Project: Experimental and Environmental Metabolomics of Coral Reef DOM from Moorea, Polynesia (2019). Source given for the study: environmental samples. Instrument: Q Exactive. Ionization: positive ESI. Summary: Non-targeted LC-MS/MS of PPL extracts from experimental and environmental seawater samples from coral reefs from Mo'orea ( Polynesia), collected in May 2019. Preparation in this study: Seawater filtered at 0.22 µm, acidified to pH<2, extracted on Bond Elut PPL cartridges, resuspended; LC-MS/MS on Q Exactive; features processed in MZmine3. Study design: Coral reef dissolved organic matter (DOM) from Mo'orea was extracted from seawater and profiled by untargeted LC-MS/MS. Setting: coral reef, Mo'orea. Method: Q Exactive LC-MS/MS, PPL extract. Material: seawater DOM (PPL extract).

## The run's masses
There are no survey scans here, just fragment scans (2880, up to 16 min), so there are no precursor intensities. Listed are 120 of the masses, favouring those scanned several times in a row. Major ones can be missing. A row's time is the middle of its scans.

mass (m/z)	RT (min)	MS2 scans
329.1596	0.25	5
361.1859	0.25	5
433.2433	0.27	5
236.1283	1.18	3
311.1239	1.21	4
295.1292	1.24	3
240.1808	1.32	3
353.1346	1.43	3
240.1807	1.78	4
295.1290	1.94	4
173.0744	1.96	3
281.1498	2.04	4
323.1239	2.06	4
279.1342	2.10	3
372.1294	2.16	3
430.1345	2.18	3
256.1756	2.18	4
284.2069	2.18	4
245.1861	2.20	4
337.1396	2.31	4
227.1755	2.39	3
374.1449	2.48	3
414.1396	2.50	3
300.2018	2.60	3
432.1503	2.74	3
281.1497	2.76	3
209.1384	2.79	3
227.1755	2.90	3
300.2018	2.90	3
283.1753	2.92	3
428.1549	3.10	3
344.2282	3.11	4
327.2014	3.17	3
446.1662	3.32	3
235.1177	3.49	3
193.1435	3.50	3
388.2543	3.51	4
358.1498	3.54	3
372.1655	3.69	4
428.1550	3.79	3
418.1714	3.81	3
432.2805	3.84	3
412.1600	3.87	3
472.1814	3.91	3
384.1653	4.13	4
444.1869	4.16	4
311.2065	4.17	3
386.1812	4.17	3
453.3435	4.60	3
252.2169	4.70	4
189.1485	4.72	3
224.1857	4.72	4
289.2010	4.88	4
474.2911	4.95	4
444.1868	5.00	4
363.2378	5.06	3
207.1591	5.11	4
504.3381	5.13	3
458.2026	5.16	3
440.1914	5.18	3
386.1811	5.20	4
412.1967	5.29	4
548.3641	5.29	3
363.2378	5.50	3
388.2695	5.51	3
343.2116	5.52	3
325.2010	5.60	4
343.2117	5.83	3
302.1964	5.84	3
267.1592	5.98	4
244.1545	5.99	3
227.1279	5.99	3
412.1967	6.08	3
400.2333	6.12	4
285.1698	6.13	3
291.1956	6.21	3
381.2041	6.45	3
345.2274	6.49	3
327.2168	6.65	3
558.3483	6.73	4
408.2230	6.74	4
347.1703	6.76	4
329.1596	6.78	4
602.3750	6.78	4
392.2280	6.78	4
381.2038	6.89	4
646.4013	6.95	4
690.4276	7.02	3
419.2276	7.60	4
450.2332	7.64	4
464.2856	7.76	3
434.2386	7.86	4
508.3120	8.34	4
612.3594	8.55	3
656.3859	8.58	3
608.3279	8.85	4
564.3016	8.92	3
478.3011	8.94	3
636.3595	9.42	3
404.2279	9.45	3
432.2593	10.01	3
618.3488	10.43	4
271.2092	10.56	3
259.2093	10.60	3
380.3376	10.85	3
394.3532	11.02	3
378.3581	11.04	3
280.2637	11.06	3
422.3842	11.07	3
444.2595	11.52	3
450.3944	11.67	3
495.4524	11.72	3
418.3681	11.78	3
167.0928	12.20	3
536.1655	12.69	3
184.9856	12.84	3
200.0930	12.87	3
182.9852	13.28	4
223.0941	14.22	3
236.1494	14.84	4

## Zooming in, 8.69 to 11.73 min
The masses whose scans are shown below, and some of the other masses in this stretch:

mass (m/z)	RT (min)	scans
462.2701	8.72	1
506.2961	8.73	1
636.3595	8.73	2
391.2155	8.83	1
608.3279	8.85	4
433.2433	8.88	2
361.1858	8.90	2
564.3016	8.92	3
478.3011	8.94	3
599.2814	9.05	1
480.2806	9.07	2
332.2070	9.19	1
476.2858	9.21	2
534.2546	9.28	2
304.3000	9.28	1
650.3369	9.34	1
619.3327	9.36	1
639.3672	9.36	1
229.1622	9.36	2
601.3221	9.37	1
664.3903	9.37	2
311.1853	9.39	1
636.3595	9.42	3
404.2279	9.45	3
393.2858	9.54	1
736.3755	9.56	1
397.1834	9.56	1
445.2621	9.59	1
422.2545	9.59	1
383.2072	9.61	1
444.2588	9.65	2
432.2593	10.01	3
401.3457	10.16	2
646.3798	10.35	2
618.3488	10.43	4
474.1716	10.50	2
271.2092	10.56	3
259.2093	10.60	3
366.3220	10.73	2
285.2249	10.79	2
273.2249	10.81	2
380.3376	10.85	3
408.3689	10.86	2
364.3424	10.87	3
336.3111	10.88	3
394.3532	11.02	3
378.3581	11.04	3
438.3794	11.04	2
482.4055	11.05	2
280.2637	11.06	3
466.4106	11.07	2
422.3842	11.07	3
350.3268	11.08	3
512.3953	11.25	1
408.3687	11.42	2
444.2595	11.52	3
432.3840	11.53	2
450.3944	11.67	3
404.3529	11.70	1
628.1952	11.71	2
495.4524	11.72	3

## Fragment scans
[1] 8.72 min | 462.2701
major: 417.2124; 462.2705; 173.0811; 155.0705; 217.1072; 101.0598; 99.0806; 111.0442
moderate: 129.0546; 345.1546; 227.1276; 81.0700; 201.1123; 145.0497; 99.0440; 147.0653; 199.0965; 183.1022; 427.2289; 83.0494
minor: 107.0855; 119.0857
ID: C22H40NO9+; most likely C22H36O9 as [M+NH4]+. No structure assigned. A better scan would help confirm this.
Peaks:
- 462.2705 = C22H40NO9+ (precursor)
- 417.2124 = C20H33O9+ (C2H7N lost)
- 345.1546 = C16H25O8+ (C6H15NO lost)
- 227.1276 = C12H19O4+
- 217.1072 = C10H17O5+
- 201.1123 = C10H17O4+
- 199.0965 = C10H15O4+
- 183.1022 = C10H15O3+
- 173.0811 = C8H13O4+
- 155.0705 = C8H11O3+
- 147.0653 = C6H11O4+
- 145.0497 = C6H9O4+
- 111.0442 = C6H7O2+
- 107.0855 = C8H11+
- 101.0598 = C5H9O2+
- 99.0806 = C6H11O+
- 99.0440 = C5H7O2+
- 83.0494 = C5H7O+
- 81.0700 = C6H9+

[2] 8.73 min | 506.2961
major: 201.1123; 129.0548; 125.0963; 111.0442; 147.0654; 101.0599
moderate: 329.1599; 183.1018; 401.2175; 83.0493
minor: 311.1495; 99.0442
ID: C24H44NO10+; most likely C24H40O10 as [M+NH4]+. No structure assigned.
Peaks:
- 401.2175 = C20H33O8+ (C4H11NO2 lost)
- 329.1599 = C16H25O7+ (C8H19NO3 lost)
- 201.1123 = C10H17O4+
- 183.1018 = C10H15O3+
- 147.0654 = C6H11O4+
- 125.0963 = C8H13O+
- 111.0442 = C6H7O2+
- 101.0599 = C5H9O2+
- 83.0493 = C5H7O+

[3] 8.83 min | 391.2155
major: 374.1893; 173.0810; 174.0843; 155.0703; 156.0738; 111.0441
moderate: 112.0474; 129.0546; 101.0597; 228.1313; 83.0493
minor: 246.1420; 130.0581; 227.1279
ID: The ion is C18H32NO8+. What was isolated is the M+1 isotope of that ion.

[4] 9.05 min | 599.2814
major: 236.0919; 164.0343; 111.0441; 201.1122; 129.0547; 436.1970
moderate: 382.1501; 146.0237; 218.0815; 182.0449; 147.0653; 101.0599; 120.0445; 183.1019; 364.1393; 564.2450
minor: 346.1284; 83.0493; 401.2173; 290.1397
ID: By mass alone: 147.0653 C6H11O4+, 111.0441 C6H7O2+, 101.0599 C5H9O2+. Ranked ion formulas (unconfirmed): C28H43N2O12+ 0.48.

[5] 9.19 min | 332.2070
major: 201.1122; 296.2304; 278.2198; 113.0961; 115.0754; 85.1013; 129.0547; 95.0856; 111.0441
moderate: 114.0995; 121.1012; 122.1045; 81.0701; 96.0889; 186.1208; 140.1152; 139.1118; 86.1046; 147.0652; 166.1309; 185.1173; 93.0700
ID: The ion is C16H30NO6+. A better scan would help confirm this.
Peaks:
- 201.1122 = C10H17O4+ (C6H13NO2 lost)
- 185.1173 = C10H17O3+ (C6H13NO3 lost)
- 147.0652 = C6H11O4+ (C10H19NO2 lost)
- 139.1118 = C9H15O+ (C7H15NO5 lost)
- 121.1012 = C9H13+
- 115.0754 = C6H11O2+
- 113.0961 = C7H13O+
- 111.0441 = C6H7O2+
- 95.0856 = C7H11+
- 93.0700 = C7H9+
- 85.1013 = C6H13+
- 81.0701 = C6H9+

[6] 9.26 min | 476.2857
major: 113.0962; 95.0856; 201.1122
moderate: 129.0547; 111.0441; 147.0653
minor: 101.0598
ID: C23H42NO9+; most likely C23H38O9 as [M+NH4]+. No structure assigned.
Peaks:
- 201.1122 = C10H17O4+
- 147.0653 = C6H11O4+
- 113.0962 = C7H13O+
- 111.0441 = C6H7O2+
- 101.0598 = C5H9O2+
- 95.0856 = C7H11+

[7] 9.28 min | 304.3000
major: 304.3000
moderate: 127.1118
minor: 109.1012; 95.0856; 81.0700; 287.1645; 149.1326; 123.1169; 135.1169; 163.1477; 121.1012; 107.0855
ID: Best ion formula, uncertain: C21H38N+. A better scan would help confirm this.

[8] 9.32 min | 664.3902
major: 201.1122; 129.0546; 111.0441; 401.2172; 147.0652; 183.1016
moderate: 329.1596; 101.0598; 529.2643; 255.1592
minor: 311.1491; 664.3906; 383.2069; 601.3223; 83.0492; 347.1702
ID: C32H58NO13+; most likely C32H54O13 as [M+NH4]+. No structure assigned.
Peaks:
- 664.3906 = C32H58NO13+ (precursor)
- 401.2172 = C20H33O8+
- 329.1596 = C16H25O7+
- 311.1491 = C16H23O6+
- 255.1592 = C14H23O4+
- 201.1122 = C10H17O4+
- 183.1016 = C10H15O3+
- 147.0652 = C6H11O4+
- 111.0441 = C6H7O2+
- 101.0598 = C5H9O2+

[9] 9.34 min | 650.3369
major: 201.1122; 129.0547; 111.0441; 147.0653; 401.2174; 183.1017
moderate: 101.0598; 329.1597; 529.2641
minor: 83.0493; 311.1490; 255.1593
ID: Best ion formula, uncertain: C30H52NO14+.
Structure candidates for C30H48O14 [M+NH4]+, most likely first:
- O=C(O)CCCCC(=O)OCCCCOC(=O)CCCCC(=O)OCCCCOC(=O)CCCCC(=O)OCCCC(=O)O (in silico): 0.14
- other: 0.86
Peaks:
- 529.2641 = C26H41O11+ (C4H11NO3 lost)
- 401.2174 = C20H33O8+
- 329.1597 = C16H25O7+
- 201.1122 = C10H17O4+
- 183.1017 = C10H15O3+
- 147.0653 = C6H11O4+
- 111.0441 = C6H7O2+
- 101.0598 = C5H9O2+
- 83.0493 = C5H7O+

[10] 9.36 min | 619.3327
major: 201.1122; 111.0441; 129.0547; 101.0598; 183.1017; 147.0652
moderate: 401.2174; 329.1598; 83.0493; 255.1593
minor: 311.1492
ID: C30H51O13+; most likely C30H50O13 as [M+H]+. No structure assigned.
Structure candidates for C30H50O13 [M+H]+, most likely first:
- O=C(O)CCCCC(=O)OCCCCOC(=O)CCCCC(=O)OCCCCOC(=O)CCCCC(=O)OCCCCO (in silico): 0.17
- other: 0.83
Peaks:
- 401.2174 = C20H33O8+
- 329.1598 = C16H25O7+
- 311.1492 = C16H23O6+
- 255.1593 = C14H23O4+
- 201.1122 = C10H17O4+
- 183.1017 = C10H15O3+
- 147.0652 = C6H11O4+
- 111.0441 = C6H7O2+
- 101.0598 = C5H9O2+
- 83.0493 = C5H7O+

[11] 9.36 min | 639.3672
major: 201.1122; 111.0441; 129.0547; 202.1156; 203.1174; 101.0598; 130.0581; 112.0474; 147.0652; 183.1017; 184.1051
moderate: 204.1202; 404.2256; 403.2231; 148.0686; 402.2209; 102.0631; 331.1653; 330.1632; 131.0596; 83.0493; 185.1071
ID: By mass alone: 147.0652 C6H11O4+, 111.0441 C6H7O2+, 101.0598 C5H9O2+, 83.0493 C5H7O+.

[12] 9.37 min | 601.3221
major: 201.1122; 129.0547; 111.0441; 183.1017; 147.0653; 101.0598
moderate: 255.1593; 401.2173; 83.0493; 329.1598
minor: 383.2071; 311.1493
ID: Elutes with scan 10, and the two masses fit one molecule, C30H50O13, as [M+H]+ there and [M+H-H2O]+ here. From this scan alone: Likely (AA-BD)3 cyclic, O=C1CCCCC(=O)OCCCCOC(=O)CCCCC(=O)OCCCCOC(=O)CCCCC(=O)OCCCCO1 or a close isomer (C30H48O12, [M+H]+). Class: Carboxylic acids and derivatives.
Structure candidates for C30H48O12 [M+H]+, most likely first:
- (AA-BD)3 cyclic, O=C1CCCCC(=O)OCCCCOC(=O)CCCCC(=O)OCCCCOC(=O)CCCCC(=O)OCCCCO1: 0.46
- other: 0.54
Peaks:
- 401.2173 = C20H33O8+
- 329.1598 = C16H25O7+
- 255.1593 = C14H23O4+
- 201.1122 = C10H17O4+
- 183.1017 = C10H15O3+
- 147.0653 = C6H11O4+
- 111.0441 = C6H7O2+
- 101.0598 = C5H9O2+
- 83.0493 = C5H7O+

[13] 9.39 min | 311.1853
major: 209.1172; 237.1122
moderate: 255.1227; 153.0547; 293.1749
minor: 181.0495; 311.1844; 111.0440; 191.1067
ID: C17H27O5+; most likely C17H26O5 as [M+H]+. No structure assigned.
Peaks:
- 311.1844 = C17H27O5+ (precursor)
- 293.1749 = C17H25O4+ (H2O lost)
- 255.1227 = C13H19O5+ (C4H8 lost)
- 237.1122 = C13H17O4+ (C4H10O lost)
- 209.1172 = C12H17O3+ (C5H10O2 lost)
- 191.1067 = C12H15O2+ (C5H12O3 lost)
- 181.0495 = C9H9O4+ (C8H18O lost)
- 153.0547 = C8H9O3+ (C9H18O2 lost)
- 111.0440 = C6H7O2+

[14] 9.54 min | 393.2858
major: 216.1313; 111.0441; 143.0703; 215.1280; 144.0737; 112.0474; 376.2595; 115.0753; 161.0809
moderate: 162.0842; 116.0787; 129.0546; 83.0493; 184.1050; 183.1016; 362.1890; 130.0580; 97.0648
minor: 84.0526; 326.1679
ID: Best ion formula, uncertain: C21H37N4O3+. A better scan would help confirm this.

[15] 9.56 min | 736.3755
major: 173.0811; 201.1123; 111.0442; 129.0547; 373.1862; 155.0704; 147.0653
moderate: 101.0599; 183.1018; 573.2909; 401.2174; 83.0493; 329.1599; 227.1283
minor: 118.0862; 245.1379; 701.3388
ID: C34H58NO16+; most likely C34H54O16 as [M+NH4]+. No structure assigned. Class: Carboxylic acids and derivatives.
Peaks:
- 573.2909 = C28H45O12+ (C6H13NO4 lost)
- 401.2174 = C20H33O8+
- 373.1862 = C18H29O8+
- 329.1599 = C16H25O7+
- 227.1283 = C12H19O4+
- 201.1123 = C10H17O4+
- 183.1018 = C10H15O3+
- 173.0811 = C8H13O4+
- 155.0704 = C8H11O3+
- 147.0653 = C6H11O4+
- 111.0442 = C6H7O2+
- 101.0599 = C5H9O2+
- 83.0493 = C5H7O+

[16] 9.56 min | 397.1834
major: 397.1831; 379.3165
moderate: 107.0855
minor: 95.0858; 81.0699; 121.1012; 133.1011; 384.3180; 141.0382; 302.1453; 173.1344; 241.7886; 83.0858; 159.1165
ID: The ion is C18H30NaO8+. This ion alone may not settle the call.

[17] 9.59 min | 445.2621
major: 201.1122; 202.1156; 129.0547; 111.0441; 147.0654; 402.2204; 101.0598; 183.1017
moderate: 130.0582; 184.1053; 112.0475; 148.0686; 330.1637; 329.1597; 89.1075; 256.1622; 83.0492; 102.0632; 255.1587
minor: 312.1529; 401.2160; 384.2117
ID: By mass alone: 147.0654 C6H11O4+, 111.0441 C6H7O2+, 101.0598 C5H9O2+, 89.1075 C4H13N2+, 83.0492 C5H7O+.

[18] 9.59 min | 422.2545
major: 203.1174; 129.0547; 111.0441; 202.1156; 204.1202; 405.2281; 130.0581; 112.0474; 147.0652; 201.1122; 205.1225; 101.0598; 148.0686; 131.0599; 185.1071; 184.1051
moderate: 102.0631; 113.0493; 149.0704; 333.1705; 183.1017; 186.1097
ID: Neutral losses: NH3 to 405.2281. By mass alone: 147.0652 C6H11O4+, 111.0441 C6H7O2+, 101.0598 C5H9O2+.

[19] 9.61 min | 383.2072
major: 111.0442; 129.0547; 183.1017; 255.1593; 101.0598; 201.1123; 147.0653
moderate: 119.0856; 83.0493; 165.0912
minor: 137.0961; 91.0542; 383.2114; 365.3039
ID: Best ion formula, uncertain: C20H31O7+.
Peaks:
- 255.1593 = C14H23O4+ (C6H8O3 lost)
- 201.1123 = C10H17O4+ (C10H14O3 lost)
- 183.1017 = C10H15O3+
- 165.0912 = C10H13O2+
- 147.0653 = C6H11O4+
- 137.0961 = C9H13O+
- 119.0856 = C9H11+
- 111.0442 = C6H7O2+
- 101.0598 = C5H9O2+
- 91.0542 = C7H7+
- 83.0493 = C5H7O+

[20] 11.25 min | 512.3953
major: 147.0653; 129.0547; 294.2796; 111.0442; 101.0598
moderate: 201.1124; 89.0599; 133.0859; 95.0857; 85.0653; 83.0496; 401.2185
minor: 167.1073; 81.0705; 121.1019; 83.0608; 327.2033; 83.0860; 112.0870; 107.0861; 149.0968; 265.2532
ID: Best ion formula, uncertain: C29H54NO6+.
Peaks:
- 294.2796 = C19H36NO+
- 201.1124 = C10H17O4+
- 167.1073 = C10H15O2+
- 147.0653 = C6H11O4+
- 121.1019 = C9H13+
- 111.0442 = C6H7O2+
- 101.0598 = C5H9O2+
- 95.0857 = C7H11+
- 85.0653 = C5H9O+
- 83.0496 = C5H7O+
- 81.0705 = C6H9+

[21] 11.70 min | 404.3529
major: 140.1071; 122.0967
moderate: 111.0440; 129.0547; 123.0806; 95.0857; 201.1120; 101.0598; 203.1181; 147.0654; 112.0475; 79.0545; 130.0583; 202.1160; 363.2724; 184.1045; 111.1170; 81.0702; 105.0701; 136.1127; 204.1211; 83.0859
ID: Best ion formula, uncertain: C26H46NO2+.
Peaks:
- 140.1071 = C8H14NO+
- 136.1127 = C9H14N+
- 123.0806 = C8H11O+
- 122.0967 = C8H12N+
- 111.1170 = C8H15+
- 111.0440 = C6H7O2+
- 105.0701 = C8H9+
- 101.0598 = C5H9O2+
- 95.0857 = C7H11+
- 83.0859 = C6H11+
- 81.0702 = C6H9+
- 79.0545 = C6H7+

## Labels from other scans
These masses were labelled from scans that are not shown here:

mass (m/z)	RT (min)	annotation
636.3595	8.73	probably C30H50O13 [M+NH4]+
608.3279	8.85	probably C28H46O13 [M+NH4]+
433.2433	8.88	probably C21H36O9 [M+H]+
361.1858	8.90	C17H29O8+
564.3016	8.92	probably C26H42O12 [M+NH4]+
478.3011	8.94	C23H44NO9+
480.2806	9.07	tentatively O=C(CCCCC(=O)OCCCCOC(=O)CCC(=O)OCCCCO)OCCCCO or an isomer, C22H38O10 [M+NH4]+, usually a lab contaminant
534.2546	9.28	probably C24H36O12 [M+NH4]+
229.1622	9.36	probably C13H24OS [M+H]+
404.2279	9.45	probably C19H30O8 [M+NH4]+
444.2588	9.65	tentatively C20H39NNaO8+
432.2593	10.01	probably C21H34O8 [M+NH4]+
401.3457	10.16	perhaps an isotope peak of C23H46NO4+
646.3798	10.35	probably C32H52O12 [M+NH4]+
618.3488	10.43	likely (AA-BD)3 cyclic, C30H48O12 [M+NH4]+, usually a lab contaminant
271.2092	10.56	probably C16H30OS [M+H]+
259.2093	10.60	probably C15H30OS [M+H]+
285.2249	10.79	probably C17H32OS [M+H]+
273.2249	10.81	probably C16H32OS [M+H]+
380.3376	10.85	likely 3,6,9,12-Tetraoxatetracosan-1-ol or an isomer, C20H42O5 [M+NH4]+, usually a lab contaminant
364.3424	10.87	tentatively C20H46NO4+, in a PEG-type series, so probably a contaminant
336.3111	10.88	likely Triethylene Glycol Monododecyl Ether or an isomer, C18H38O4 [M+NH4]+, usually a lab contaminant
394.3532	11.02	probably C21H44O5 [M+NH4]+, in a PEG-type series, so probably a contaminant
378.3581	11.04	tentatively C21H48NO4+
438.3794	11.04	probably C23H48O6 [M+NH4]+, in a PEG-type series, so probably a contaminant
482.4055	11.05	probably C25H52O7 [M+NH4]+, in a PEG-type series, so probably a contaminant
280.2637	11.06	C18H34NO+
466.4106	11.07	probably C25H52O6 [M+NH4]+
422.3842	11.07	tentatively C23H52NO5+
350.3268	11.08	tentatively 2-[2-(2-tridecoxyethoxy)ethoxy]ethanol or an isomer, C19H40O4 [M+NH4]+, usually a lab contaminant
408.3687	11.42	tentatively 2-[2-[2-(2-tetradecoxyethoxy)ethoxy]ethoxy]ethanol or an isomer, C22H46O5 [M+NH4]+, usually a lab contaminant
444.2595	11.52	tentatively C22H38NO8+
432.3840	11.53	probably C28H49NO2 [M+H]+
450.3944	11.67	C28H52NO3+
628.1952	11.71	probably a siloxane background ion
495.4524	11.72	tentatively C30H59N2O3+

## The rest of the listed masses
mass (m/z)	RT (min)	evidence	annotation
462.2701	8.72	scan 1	probably C22H36O9 [M+NH4]+
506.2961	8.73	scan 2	probably C24H40O10 [M+NH4]+
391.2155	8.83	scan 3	perhaps an isotope peak of C18H32NO8+
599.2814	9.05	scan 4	unknown
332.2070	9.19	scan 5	probably C16H30NO6+
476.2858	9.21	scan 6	probably C23H38O9 [M+NH4]+
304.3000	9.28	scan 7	tentatively C21H38N+
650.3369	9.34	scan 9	tentatively C30H52NO14+
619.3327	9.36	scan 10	probably C30H50O13 [M+H]+
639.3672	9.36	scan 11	unknown
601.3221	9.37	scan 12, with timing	likely (AA-BD)3 cyclic or an isomer, C30H48O12 [M+H]+, usually a lab contaminant, though it may just be [M+H-H2O]+ of the molecule that gives 619.3327 (C30H50O13)
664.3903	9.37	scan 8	probably C32H54O13 [M+NH4]+
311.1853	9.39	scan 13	probably C17H26O5 [M+H]+
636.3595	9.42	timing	probably [M+NH4]+ of the molecule that gives 619.3327 (C30H50O13)
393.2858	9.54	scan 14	tentatively C21H37N4O3+
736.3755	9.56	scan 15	probably C34H54O16 [M+NH4]+
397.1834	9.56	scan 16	probably C18H30NaO8+
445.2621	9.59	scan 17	unknown
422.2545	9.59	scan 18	unknown
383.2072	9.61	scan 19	tentatively C20H31O7+
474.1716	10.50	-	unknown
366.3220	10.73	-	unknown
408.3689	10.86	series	probably an ethoxylated polymer, in a series with steps of C2H4O
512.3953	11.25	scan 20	tentatively C29H54NO6+
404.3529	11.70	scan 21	tentatively C26H46NO2+

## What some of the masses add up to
- At 9.36 min, 2 masses probably come from one molecule, C30H50O13: 619.3327 [M+H]+ and 636.3595 [M+NH4]+.